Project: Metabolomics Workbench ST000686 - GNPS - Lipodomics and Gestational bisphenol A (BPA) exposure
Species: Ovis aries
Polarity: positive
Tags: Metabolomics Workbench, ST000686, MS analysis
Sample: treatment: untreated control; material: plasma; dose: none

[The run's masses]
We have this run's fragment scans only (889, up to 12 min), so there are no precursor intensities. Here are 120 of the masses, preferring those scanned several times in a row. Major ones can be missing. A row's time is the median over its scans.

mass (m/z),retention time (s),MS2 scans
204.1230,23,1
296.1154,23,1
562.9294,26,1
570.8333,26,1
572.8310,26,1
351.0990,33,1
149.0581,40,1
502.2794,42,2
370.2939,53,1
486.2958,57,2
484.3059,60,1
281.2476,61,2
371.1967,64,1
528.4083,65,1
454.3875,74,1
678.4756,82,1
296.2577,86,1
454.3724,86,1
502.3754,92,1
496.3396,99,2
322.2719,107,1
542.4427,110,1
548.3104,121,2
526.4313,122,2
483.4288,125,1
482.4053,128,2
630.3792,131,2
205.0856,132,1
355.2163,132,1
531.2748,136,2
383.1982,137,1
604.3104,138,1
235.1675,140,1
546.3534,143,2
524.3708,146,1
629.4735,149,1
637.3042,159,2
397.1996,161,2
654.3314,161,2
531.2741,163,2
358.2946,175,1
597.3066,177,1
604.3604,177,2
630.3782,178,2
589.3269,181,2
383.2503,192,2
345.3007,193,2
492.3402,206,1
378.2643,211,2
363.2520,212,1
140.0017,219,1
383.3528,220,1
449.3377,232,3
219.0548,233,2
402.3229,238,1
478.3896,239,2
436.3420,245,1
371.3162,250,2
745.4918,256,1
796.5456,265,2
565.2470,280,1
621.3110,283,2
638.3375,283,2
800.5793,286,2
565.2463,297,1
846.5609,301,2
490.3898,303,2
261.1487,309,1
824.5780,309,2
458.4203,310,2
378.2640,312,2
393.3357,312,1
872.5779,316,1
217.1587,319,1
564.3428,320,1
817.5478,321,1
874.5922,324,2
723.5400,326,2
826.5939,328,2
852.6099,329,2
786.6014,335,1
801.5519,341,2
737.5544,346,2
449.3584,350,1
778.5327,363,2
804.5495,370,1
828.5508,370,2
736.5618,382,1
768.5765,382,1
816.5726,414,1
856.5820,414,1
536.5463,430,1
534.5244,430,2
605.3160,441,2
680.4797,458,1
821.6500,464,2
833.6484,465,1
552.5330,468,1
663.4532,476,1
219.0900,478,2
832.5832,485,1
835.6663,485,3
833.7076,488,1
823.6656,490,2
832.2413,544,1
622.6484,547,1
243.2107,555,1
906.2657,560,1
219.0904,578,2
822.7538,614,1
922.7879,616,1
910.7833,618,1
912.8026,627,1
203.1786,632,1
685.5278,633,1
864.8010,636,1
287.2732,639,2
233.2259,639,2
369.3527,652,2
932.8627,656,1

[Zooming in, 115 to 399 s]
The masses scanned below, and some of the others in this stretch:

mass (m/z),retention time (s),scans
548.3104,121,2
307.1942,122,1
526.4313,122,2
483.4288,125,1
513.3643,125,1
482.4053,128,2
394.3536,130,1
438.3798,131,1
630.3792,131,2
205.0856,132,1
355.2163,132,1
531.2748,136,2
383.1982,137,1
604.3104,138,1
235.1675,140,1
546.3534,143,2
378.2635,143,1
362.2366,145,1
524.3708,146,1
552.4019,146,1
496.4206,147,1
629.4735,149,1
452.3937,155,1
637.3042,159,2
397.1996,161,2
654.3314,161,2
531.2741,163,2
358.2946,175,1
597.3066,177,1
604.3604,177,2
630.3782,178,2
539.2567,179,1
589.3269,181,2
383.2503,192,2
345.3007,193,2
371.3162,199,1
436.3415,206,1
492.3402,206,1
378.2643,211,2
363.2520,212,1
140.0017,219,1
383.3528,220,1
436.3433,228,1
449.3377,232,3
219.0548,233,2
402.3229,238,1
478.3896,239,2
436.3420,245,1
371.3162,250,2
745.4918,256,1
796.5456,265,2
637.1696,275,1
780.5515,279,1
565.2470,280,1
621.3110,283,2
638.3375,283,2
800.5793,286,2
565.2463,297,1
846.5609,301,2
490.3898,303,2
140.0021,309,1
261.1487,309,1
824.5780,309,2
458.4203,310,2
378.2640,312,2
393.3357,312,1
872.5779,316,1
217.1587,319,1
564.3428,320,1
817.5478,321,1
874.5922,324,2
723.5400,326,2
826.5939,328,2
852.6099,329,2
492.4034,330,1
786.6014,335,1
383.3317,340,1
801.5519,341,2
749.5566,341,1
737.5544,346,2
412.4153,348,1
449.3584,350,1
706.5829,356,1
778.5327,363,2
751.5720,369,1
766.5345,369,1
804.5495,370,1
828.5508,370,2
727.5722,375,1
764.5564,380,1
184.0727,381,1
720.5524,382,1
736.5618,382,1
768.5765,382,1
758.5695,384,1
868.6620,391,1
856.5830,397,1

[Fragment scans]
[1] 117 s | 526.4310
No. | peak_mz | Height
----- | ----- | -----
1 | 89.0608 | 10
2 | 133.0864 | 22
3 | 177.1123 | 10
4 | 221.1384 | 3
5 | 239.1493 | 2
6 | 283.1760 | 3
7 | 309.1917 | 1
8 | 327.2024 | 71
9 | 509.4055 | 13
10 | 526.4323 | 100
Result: Ion C27H60NO8+, likely [M+NH4]+ of C27H56O8; structure open. Estimated probability 0.92. Likely class: Organooxygen compounds.
Annotated peaks: 526.4323 C27H60NO8+ precursor; 509.4055 C27H57O8+ loss of NH3; 327.2024 C14H31O8+

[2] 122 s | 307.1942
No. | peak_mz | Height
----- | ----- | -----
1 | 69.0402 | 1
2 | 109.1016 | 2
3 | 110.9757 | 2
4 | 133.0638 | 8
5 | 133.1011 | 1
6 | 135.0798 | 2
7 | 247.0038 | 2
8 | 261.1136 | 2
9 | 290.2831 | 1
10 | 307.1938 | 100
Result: Candidate ion formulas, none certain: C15H31O4S+, score 0.37. Fragments with one fitting formula: 133.1011 C10H13+, 109.1016 C8H13+.

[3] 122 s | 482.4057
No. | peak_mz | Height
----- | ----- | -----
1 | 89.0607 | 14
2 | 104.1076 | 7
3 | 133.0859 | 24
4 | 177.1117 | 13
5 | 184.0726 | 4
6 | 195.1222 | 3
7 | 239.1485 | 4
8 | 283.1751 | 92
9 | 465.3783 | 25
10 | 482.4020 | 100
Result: Ion C25H56NO7+, likely [M+NH4]+ of C25H52O7; structure open. Estimated probability 0.94. Likely class: Organooxygen compounds.
Chance of each structure for C25H52O7 [M+NH4]+: CCCCCCCCCCCCCOCCOCCOCCOCCOCCOCCO: 0.22; CCCCCCCCCCCC(C)OCCOCCOCCOCCOCCOCCO (in silico): 0.10; not listed: 0.68
Annotated peaks: 482.4020 C25H56NO7+ precursor; 465.3783 C25H53O7+ loss of NH3; 283.1751 C12H27O7+

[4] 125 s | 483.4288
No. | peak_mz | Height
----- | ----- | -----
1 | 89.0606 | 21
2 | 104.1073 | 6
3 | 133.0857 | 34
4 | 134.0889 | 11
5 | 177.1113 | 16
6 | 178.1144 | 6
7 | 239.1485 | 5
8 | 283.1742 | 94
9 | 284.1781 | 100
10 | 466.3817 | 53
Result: Fragments with one fitting formula: 104.1073 C5H14NO+, 89.0606 C4H9O2+.

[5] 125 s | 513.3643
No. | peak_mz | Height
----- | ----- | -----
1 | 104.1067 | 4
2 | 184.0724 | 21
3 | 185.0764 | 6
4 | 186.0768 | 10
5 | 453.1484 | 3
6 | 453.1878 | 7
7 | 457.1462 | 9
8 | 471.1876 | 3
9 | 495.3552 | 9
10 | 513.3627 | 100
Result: Candidate ion formulas, none certain: C24H54N2O7P+, score 0.25. Neutral losses: H2O to 495.3552. Fragments with one fitting formula: 104.1067 C5H14NO+.

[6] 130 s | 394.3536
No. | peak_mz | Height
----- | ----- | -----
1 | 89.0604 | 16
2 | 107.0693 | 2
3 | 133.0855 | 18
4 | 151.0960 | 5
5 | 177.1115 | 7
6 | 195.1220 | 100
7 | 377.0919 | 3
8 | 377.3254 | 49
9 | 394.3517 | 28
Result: Ion C21H48NO5+, likely [M+NH4]+ of C21H44O5; structure open. Estimated probability 0.95. Likely class: Organooxygen compounds.
Chance of each structure for C21H44O5 [M+NH4]+: 2-[2-[2-(2-tridecoxyethoxy)ethoxy]ethoxy]ethanol, CCCCCCCCCCCCCOCCOCCOCCOCCO: 0.26; 2-[2-[2-[2-(11-methyldodecoxy)ethoxy]ethoxy]ethoxy]ethanol, CC(C)CCCCCCCCCCOCCOCCOCCOCCO: 0.03; not listed: 0.71
Annotated peaks: 394.3517 C21H48NO5+ precursor; 377.3254 C21H45O5+ loss of NH3; 195.1220 C8H19O5+; 151.0960 C6H15O4+

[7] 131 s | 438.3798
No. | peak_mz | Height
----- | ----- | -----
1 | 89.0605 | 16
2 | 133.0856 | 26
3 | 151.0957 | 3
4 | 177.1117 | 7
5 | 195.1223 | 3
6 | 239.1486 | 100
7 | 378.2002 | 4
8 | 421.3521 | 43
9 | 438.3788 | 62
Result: Ion C23H52NO6+, likely [M+NH4]+ of C23H48O6; structure open. Estimated probability 0.98. Likely class: Organooxygen compounds.
Chance of each structure for C23H48O6 [M+NH4]+: 2-[2-[2-[2-(2-tridecoxyethoxy)ethoxy]ethoxy]ethoxy]ethanol, CCCCCCCCCCCCCOCCOCCOCCOCCOCCO: 0.20; CCCCCCCCCCCC(C)OCCOCCOCCOCCOCCO (in silico): 0.08; CC(C)CC(C)CCCC(C)CCOCCOCCOCCOCCOCCO: 0.03; not listed: 0.69
Annotated peaks: 438.3788 C23H52NO6+ precursor; 421.3521 C23H49O6+ loss of NH3; 239.1486 C10H23O6+

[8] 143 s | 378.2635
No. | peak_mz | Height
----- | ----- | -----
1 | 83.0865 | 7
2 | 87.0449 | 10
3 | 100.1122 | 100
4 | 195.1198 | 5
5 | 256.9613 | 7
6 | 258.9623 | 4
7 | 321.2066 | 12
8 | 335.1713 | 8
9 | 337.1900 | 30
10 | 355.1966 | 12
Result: Ion formula C22H36NO4+; adduct and structure open. Estimated probability 0.94.
Chance of each structure for C22H35NO4 [M+H]+: CCCCCCCCOC(=O)c1ccccc1C(=O)OCCN(CC)CC: 0.10; not listed: 0.90
Annotated peaks: 321.2066 C19H29O4+ loss of C3H7N; 100.1122 C6H14N+; 87.0449 C4H7O2+; 83.0865 C6H11+

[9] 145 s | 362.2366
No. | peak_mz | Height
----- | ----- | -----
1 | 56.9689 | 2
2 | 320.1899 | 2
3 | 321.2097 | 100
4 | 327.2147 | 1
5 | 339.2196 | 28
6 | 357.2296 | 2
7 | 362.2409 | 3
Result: Candidate ion formulas, none certain: C18H36NO4S+, score 0.36.

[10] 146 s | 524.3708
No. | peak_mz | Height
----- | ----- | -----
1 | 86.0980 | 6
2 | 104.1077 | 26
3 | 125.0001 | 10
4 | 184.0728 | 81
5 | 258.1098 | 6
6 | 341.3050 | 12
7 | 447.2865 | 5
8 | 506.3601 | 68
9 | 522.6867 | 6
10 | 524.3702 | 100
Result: LPC 18:0, C26H54NO7P, [M+H]+; lysophosphatidylcholine by its class-specific fragments.
Annotated peaks: 524.3702 C26H55NO7P+ precursor; 506.3601 C26H53NO6P+ loss of H2O; 447.2865 C23H44O6P+; 341.3050 C21H41O3+; 258.1098 C8H21NO6P+; 184.0728 C5H15NO4P+; 125.0001 C2H6O4P+; 104.1077 C5H14NO+

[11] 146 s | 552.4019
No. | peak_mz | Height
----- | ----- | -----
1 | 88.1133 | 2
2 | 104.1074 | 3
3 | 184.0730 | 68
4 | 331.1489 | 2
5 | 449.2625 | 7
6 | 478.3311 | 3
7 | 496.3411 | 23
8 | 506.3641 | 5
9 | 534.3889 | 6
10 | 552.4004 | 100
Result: [M+H]+ of LPC 20:0, C28H58NO7P (rule-based lipid annotation). Branching and the place of the chain on the backbone are not determined.
Annotated peaks: 552.4004 C28H59NO7P+ precursor; 534.3889 C28H57NO6P+ loss of H2O; 506.3641 C26H53NO6P+ loss of C2H6O; 496.3411 C24H51NO7P+ loss of C4H8; 478.3311 C24H49NO6P+ loss of C4H10O; 184.0730 C5H15NO4P+; 104.1074 C5H14NO+

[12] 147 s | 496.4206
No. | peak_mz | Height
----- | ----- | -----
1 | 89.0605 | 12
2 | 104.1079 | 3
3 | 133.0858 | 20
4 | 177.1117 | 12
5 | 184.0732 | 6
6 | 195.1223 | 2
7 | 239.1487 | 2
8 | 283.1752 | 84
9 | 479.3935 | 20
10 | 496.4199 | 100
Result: Ion C26H58NO7+, likely [M+NH4]+ of C26H54O7; structure open. Estimated probability 0.99. Likely class: Organooxygen compounds.
Annotated peaks: 496.4199 C26H58NO7+ precursor; 479.3935 C26H55O7+ loss of NH3; 283.1752 C12H27O7+

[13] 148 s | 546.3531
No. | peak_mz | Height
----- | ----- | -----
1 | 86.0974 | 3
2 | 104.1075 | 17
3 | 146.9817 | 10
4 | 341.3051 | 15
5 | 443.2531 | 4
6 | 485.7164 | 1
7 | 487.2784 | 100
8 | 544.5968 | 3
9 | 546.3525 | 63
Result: Comes out with scan 10, and the two masses fit one molecule, C26H54NO7P, as [M+H]+ there and [M+Na]+ here. Lipid LPC 18:0 (C26H54NO7P, [M+Na]+), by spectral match.
Annotated peaks: 546.3525 C26H54NNaO7P+ precursor; 487.2784 C23H45NaO7P+ loss of C3H9N; 443.2531 C21H41NaO6P+; 341.3051 C21H41O3+; 146.9817 C2H5NaO4P+; 104.1075 C5H14NO+

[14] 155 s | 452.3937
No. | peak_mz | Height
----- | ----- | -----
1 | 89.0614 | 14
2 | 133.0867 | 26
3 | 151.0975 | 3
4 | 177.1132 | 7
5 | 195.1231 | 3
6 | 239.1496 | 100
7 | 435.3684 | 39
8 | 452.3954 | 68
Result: Ion C24H54NO6+, likely [M+NH4]+ of C24H50O6; structure open. Estimated probability 0.98.
Chance of each structure for C24H50O6 [M+NH4]+: CCCCCCCCCCCCCCOCCOCCOCCOCCOCCO: 0.43; CCCCCCCCCCCCC(C)OCCOCCOCCOCCOCCO (in silico): 0.05; not listed: 0.52
Annotated peaks: 452.3954 C24H54NO6+ precursor; 435.3684 C24H51O6+ loss of NH3; 239.1496 C10H23O6+

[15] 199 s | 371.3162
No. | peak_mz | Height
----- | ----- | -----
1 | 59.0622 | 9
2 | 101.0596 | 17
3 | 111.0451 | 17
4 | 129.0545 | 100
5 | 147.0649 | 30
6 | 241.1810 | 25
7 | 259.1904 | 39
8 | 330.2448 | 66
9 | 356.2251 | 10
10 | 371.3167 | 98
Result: Ion C22H43O4+, likely [M+H]+ of C22H42O4; structure open. Estimated probability 0.96.
Annotated peaks: 371.3167 C22H43O4+ precursor; 259.1904 C14H27O4+; 241.1810 C14H25O3+; 147.0649 C6H11O4+; 129.0545 C6H9O3+; 111.0451 C6H7O2+; 101.0596 C5H9O2+

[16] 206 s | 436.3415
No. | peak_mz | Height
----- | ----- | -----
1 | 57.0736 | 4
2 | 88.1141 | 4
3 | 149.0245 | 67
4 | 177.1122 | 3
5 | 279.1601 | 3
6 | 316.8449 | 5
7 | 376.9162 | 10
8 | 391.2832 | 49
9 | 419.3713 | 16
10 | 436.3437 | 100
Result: Ion C26H46NO4+, likely [M+NH4]+ of C26H42O4; structure open. Estimated probability 0.90.
Annotated peaks: 436.3437 C26H46NO4+ precursor; 391.2832 C24H39O4+ loss of C2H7N; 279.1601 C16H23O4+; 149.0245 C8H5O3+

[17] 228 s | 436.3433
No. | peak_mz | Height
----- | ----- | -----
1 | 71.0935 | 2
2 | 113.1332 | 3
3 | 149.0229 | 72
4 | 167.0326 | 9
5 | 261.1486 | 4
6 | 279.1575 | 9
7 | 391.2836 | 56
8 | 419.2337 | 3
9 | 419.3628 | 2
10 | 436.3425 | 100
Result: Ion C26H46NO4+, likely [M+NH4]+ of C26H42O4; structure open. Estimated probability 0.94.
Annotated peaks: 436.3425 C26H46NO4+ precursor; 391.2836 C24H39O4+ loss of C2H7N; 279.1575 C16H23O4+; 149.0229 C8H5O3+; 113.1332 C8H17+

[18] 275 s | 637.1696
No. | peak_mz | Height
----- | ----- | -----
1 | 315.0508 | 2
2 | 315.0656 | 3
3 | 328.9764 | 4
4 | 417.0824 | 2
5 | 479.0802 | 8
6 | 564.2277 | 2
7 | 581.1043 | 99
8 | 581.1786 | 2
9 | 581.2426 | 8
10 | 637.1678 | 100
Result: Candidate ion formulas, none certain: C29H34O14P+, score 0.15.

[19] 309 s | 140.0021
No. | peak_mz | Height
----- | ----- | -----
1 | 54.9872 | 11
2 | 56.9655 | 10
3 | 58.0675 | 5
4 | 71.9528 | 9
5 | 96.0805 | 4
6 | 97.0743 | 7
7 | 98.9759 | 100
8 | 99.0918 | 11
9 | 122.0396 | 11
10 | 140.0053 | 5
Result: Reads as inorganic or metal-containing ion. Estimated probability 0.80.

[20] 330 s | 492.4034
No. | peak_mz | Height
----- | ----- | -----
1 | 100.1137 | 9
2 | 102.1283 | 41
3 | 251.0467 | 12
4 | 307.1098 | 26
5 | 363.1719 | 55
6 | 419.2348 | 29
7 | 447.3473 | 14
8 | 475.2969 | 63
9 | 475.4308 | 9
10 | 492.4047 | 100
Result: Neutral losses: C2H7N to 447.3473. Fragments with one fitting formula: 102.1283 C6H16N+.

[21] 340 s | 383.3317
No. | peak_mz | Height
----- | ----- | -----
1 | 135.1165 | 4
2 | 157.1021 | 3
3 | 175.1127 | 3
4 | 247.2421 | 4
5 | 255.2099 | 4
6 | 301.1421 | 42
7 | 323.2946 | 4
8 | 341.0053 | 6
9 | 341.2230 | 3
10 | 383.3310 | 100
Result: Best ion formula, uncertain: C27H43O+. The call may need more than this one scan.

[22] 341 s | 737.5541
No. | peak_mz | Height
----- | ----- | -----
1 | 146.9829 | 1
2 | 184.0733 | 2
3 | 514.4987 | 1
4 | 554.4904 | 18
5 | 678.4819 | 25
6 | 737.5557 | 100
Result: Ion C40H79N2NaO6P+, likely [M+Na]+ of C40H79N2O6P; structure open. Estimated probability 0.99.
Annotated peaks: 737.5557 C40H79N2NaO6P+ precursor; 678.4819 C37H70NNaO6P+ loss of C3H9N

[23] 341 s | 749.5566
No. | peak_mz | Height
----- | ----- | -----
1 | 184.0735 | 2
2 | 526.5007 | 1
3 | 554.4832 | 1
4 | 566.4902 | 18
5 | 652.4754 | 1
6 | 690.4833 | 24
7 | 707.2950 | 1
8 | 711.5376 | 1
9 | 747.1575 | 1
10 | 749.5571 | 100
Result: Ion C41H79N2NaO6P+, likely [M+Na]+ of C41H79N2O6P; structure open. Estimated probability 0.99. Likely class: Sphingolipids.
Annotated peaks: 749.5571 C41H79N2NaO6P+ precursor; 711.5376 C38H77N2NaO6P+ loss of C3H2; 690.4833 C38H70NNaO6P+ loss of C3H9N

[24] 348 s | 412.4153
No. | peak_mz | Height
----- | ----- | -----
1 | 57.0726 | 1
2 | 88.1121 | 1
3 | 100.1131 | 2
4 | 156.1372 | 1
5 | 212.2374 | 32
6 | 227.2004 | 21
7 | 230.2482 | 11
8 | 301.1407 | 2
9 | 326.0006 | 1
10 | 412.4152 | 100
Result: Ion C26H54NO2+, likely [M+H]+ of C26H53NO2; structure open. Estimated probability 0.99.
Chance of each structure for C26H53NO2 [M+H]+: CCCCCCCCCCCCNCCOC(=O)CCCCCCCCCCC (in silico): 0.14; not listed: 0.86
Annotated peaks: 412.4152 C26H54NO2+ precursor; 230.2482 C14H32NO+; 227.2004 C14H27O2+; 212.2374 C14H30N+; 100.1131 C6H14N+

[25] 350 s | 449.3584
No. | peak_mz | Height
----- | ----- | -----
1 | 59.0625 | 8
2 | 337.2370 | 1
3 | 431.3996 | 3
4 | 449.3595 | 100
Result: Best ion formula, uncertain: C26H50NaO4+. This ion alone may not settle the call.

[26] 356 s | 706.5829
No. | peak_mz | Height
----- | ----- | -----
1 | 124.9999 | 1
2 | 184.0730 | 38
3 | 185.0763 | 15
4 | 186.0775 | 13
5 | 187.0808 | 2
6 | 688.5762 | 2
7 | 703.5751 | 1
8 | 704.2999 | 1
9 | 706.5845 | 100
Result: Candidate ion formulas, none certain: C38H81N3O6P+, score 0.21.

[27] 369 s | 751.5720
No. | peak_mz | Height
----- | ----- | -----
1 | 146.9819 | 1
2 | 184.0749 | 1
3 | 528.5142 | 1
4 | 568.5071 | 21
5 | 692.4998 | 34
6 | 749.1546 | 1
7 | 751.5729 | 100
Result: Lipid SM 36:2;O2 (C41H81N2O6P, [M+Na]+); chains and positions are not fixed. Estimated probability 0.97.
Annotated peaks: 751.5729 C41H81N2NaO6P+ precursor; 692.4998 C38H72NNaO6P+ loss of C3H9N

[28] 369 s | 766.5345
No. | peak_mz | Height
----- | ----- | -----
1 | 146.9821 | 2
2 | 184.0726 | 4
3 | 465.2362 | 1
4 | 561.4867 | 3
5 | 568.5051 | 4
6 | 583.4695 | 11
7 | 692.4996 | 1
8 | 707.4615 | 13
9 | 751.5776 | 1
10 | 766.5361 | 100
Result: Ion C41H78NNaO8P+, likely [M+Na]+ of C41H78NO8P; structure open. Estimated probability 0.95. Likely class: Glycerophospholipids.
Annotated peaks: 766.5361 C41H78NNaO8P+ precursor; 707.4615 C38H69NaO8P+ loss of C3H9N; 568.5051 C36H67NNaO2+; 465.2362 C23H39NaO6P+; 146.9821 C2H5NaO4P+

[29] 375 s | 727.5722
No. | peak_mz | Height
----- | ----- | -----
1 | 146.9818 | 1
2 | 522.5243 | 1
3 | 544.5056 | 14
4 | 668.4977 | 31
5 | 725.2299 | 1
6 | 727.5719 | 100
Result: Ion C39H81N2NaO6P+, likely [M+Na]+ of C39H81N2O6P; structure open. Estimated probability 0.93. Likely class: Sphingolipids.
Annotated peaks: 727.5719 C39H81N2NaO6P+ precursor; 668.4977 C36H72NNaO6P+ loss of C3H9N

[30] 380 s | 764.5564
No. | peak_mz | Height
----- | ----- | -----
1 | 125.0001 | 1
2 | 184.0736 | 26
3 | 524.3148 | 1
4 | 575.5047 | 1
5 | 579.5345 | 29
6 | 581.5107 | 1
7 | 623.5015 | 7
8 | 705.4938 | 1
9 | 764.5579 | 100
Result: [M+H]+ of PC O-36:6, C44H78NO7P (rule-based lipid annotation).
Annotated peaks: 764.5579 C44H79NO7P+ precursor; 579.5345 C37H71O4+; 184.0736 C5H15NO4P+

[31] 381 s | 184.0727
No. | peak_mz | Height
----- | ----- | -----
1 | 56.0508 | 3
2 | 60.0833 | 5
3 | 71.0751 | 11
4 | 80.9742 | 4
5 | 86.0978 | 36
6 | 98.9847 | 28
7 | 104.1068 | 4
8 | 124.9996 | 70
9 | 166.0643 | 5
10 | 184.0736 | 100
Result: Ion formula C5H15NO4P+; adduct and structure open. A better scan would help confirm this. Estimated probability 0.91.
Annotated peaks: 184.0736 C5H15NO4P+ precursor; 124.9996 C2H6O4P+ loss of C3H9N; 104.1068 C5H14NO+ loss of HPO3; 98.9847 H4O4P+ loss of C5H11N; 80.9742 H2O3P+

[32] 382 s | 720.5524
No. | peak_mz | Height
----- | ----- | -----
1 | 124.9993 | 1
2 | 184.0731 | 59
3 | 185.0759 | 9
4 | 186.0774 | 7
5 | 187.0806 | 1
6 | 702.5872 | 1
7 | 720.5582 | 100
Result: Lipid: PC 31:0 (C39H78NO8P, [M+H]+). Sum composition; the individual chains are not resolved.
Annotated peaks: 720.5582 C39H79NO8P+ precursor; 184.0731 C5H15NO4P+

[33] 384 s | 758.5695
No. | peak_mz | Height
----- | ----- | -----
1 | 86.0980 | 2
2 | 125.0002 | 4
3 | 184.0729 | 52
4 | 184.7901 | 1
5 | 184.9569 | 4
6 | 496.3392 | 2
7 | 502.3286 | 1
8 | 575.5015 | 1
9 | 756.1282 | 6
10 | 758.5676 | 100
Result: [M+H]+ of PC 34:2, C42H80NO8P (rule-based lipid annotation).
Annotated peaks: 758.5676 C42H81NO8P+ precursor; 496.3392 C24H51NO7P+; 184.0729 C5H15NO4P+; 125.0002 C2H6O4P+

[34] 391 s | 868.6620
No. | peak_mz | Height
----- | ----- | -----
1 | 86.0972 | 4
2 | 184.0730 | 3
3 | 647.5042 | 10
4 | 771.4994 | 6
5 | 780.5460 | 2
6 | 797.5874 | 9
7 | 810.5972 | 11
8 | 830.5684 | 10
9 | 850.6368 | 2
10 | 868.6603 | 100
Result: Fragments with one fitting formula: 86.0972 C5H12N+.

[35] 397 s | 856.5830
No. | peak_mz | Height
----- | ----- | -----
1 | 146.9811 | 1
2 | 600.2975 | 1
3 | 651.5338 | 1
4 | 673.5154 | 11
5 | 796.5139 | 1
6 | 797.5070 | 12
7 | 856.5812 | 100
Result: Ion C48H84NNaO8P+, likely [M+Na]+ of C48H84NO8P; structure open. Estimated probability 0.88. Likely class: Glycerophospholipids.
Annotated peaks: 856.5812 C48H84NNaO8P+ precursor; 797.5070 C45H75NaO8P+ loss of C3H9N; 146.9811 C2H5NaO4P+

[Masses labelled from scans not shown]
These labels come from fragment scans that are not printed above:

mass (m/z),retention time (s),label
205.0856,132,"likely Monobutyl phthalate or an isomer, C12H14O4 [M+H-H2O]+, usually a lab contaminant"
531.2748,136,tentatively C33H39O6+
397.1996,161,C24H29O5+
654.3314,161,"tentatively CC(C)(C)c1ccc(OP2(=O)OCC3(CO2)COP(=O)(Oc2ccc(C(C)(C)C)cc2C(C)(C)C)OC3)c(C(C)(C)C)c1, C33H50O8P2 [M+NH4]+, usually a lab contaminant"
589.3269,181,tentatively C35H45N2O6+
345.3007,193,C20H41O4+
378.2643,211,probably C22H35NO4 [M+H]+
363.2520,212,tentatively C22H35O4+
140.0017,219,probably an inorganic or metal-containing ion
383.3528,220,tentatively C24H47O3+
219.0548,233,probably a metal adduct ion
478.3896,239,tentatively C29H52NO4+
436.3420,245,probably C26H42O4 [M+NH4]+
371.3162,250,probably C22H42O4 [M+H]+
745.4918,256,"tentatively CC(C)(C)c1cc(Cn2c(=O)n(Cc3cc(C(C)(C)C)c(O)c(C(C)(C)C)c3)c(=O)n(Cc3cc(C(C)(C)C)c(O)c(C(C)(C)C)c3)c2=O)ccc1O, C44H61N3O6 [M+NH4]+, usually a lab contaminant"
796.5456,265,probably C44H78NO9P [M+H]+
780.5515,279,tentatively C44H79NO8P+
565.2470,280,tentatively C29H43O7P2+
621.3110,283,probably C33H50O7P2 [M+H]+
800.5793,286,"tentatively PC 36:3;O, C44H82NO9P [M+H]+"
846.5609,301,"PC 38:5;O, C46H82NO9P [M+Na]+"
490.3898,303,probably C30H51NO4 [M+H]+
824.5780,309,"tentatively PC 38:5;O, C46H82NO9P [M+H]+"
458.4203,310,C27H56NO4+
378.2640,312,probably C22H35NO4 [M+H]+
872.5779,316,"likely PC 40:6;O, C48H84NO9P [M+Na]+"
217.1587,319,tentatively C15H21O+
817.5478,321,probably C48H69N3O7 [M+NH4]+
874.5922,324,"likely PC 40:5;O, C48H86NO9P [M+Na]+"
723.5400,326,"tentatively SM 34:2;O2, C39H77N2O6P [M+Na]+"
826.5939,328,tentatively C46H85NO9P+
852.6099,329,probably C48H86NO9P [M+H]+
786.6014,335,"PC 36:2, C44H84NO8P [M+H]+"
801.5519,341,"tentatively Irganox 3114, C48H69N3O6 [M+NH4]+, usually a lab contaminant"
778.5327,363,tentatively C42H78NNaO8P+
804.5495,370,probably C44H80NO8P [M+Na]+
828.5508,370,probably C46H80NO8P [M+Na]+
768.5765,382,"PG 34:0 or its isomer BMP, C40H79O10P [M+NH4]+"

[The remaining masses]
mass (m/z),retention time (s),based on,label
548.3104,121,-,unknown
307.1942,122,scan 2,unknown
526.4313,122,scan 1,"probably C27H56O8 [M+NH4]+, in a PEG-type series, so probably a contaminant"
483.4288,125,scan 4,unknown
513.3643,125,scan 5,unknown
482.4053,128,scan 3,"probably C25H52O7 [M+NH4]+, in a PEG-type series, so probably a contaminant"
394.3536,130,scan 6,"probably C21H44O5 [M+NH4]+, in a PEG-type series, so probably a contaminant"
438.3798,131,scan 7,"probably C23H48O6 [M+NH4]+, in a PEG-type series, so probably a contaminant"
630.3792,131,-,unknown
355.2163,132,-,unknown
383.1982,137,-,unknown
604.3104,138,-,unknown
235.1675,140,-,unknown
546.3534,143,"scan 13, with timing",probably [M+Na]+ of the molecule that gives 524.3708 (LPC 18:0)
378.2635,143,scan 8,C22H36NO4+
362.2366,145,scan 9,unknown
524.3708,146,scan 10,"LPC 18:0, C26H54NO7P [M+H]+"
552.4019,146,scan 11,"LPC 20:0, C28H58NO7P [M+H]+"
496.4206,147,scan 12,"probably C26H54O7 [M+NH4]+, in a PEG-type series, so probably a contaminant"
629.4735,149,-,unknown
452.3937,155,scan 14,"probably C24H50O6 [M+NH4]+, in a PEG-type series, so probably a contaminant"
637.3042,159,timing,"probably [M+H]+ of the molecule that gives 654.3314 (C33H50O8P2), usually a lab contaminant"
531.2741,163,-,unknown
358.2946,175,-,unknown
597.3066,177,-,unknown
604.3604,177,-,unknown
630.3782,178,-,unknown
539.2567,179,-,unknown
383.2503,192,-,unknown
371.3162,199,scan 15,probably C22H42O4 [M+H]+
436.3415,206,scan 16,probably C26H42O4 [M+NH4]+
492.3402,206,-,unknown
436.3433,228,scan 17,probably C26H42O4 [M+NH4]+
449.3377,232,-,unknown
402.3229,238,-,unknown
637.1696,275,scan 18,unknown
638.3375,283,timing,probably [M+NH4]+ of the molecule that gives 621.3110 (C33H50O7P2)
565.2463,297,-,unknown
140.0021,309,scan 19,probably an inorganic or metal-containing ion
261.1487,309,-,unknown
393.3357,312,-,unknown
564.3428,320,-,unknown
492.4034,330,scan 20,unknown
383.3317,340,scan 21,tentatively C27H43O+
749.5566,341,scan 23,probably C41H79N2O6P [M+Na]+
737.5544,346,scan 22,probably C40H79N2O6P [M+Na]+
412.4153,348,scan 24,probably C26H53NO2 [M+H]+
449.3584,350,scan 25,tentatively C26H50NaO4+
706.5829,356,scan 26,unknown
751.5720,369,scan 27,"SM 36:2;O2, C41H81N2O6P [M+Na]+"
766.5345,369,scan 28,probably C41H78NO8P [M+Na]+
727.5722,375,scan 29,probably C39H81N2O6P [M+Na]+
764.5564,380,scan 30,"PC O-36:6, C44H78NO7P [M+H]+"
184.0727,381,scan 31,probably C5H15NO4P+
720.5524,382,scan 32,"PC 31:0, C39H78NO8P [M+H]+"
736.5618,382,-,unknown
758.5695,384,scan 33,"PC 34:2, C42H80NO8P [M+H]+"
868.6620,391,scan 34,unknown
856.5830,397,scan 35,probably C48H84NO8P [M+Na]+

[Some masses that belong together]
- At 146 s, 2 masses probably come from one molecule, LPC 18:0 (C26H54NO7P): 524.3708 [M+H]+ and 546.3534 [M+Na]+.
- At 161 s, 2 masses probably come from one molecule, tentatively CC(C)(C)c1ccc(OP2(=O)OCC3(CO2)COP(=O)(Oc2ccc(C(C)(C)C)cc2C(C)(C)C)OC3)c(C(C)(C)C)c1 (C33H50O8P2), usually a lab contaminant: 654.3314 [M+NH4]+ and 637.3042 [M+H]+.
- At 283 s, 2 masses probably come from one molecule, C33H50O7P2: 621.3110 [M+H]+ and 638.3375 [M+NH4]+.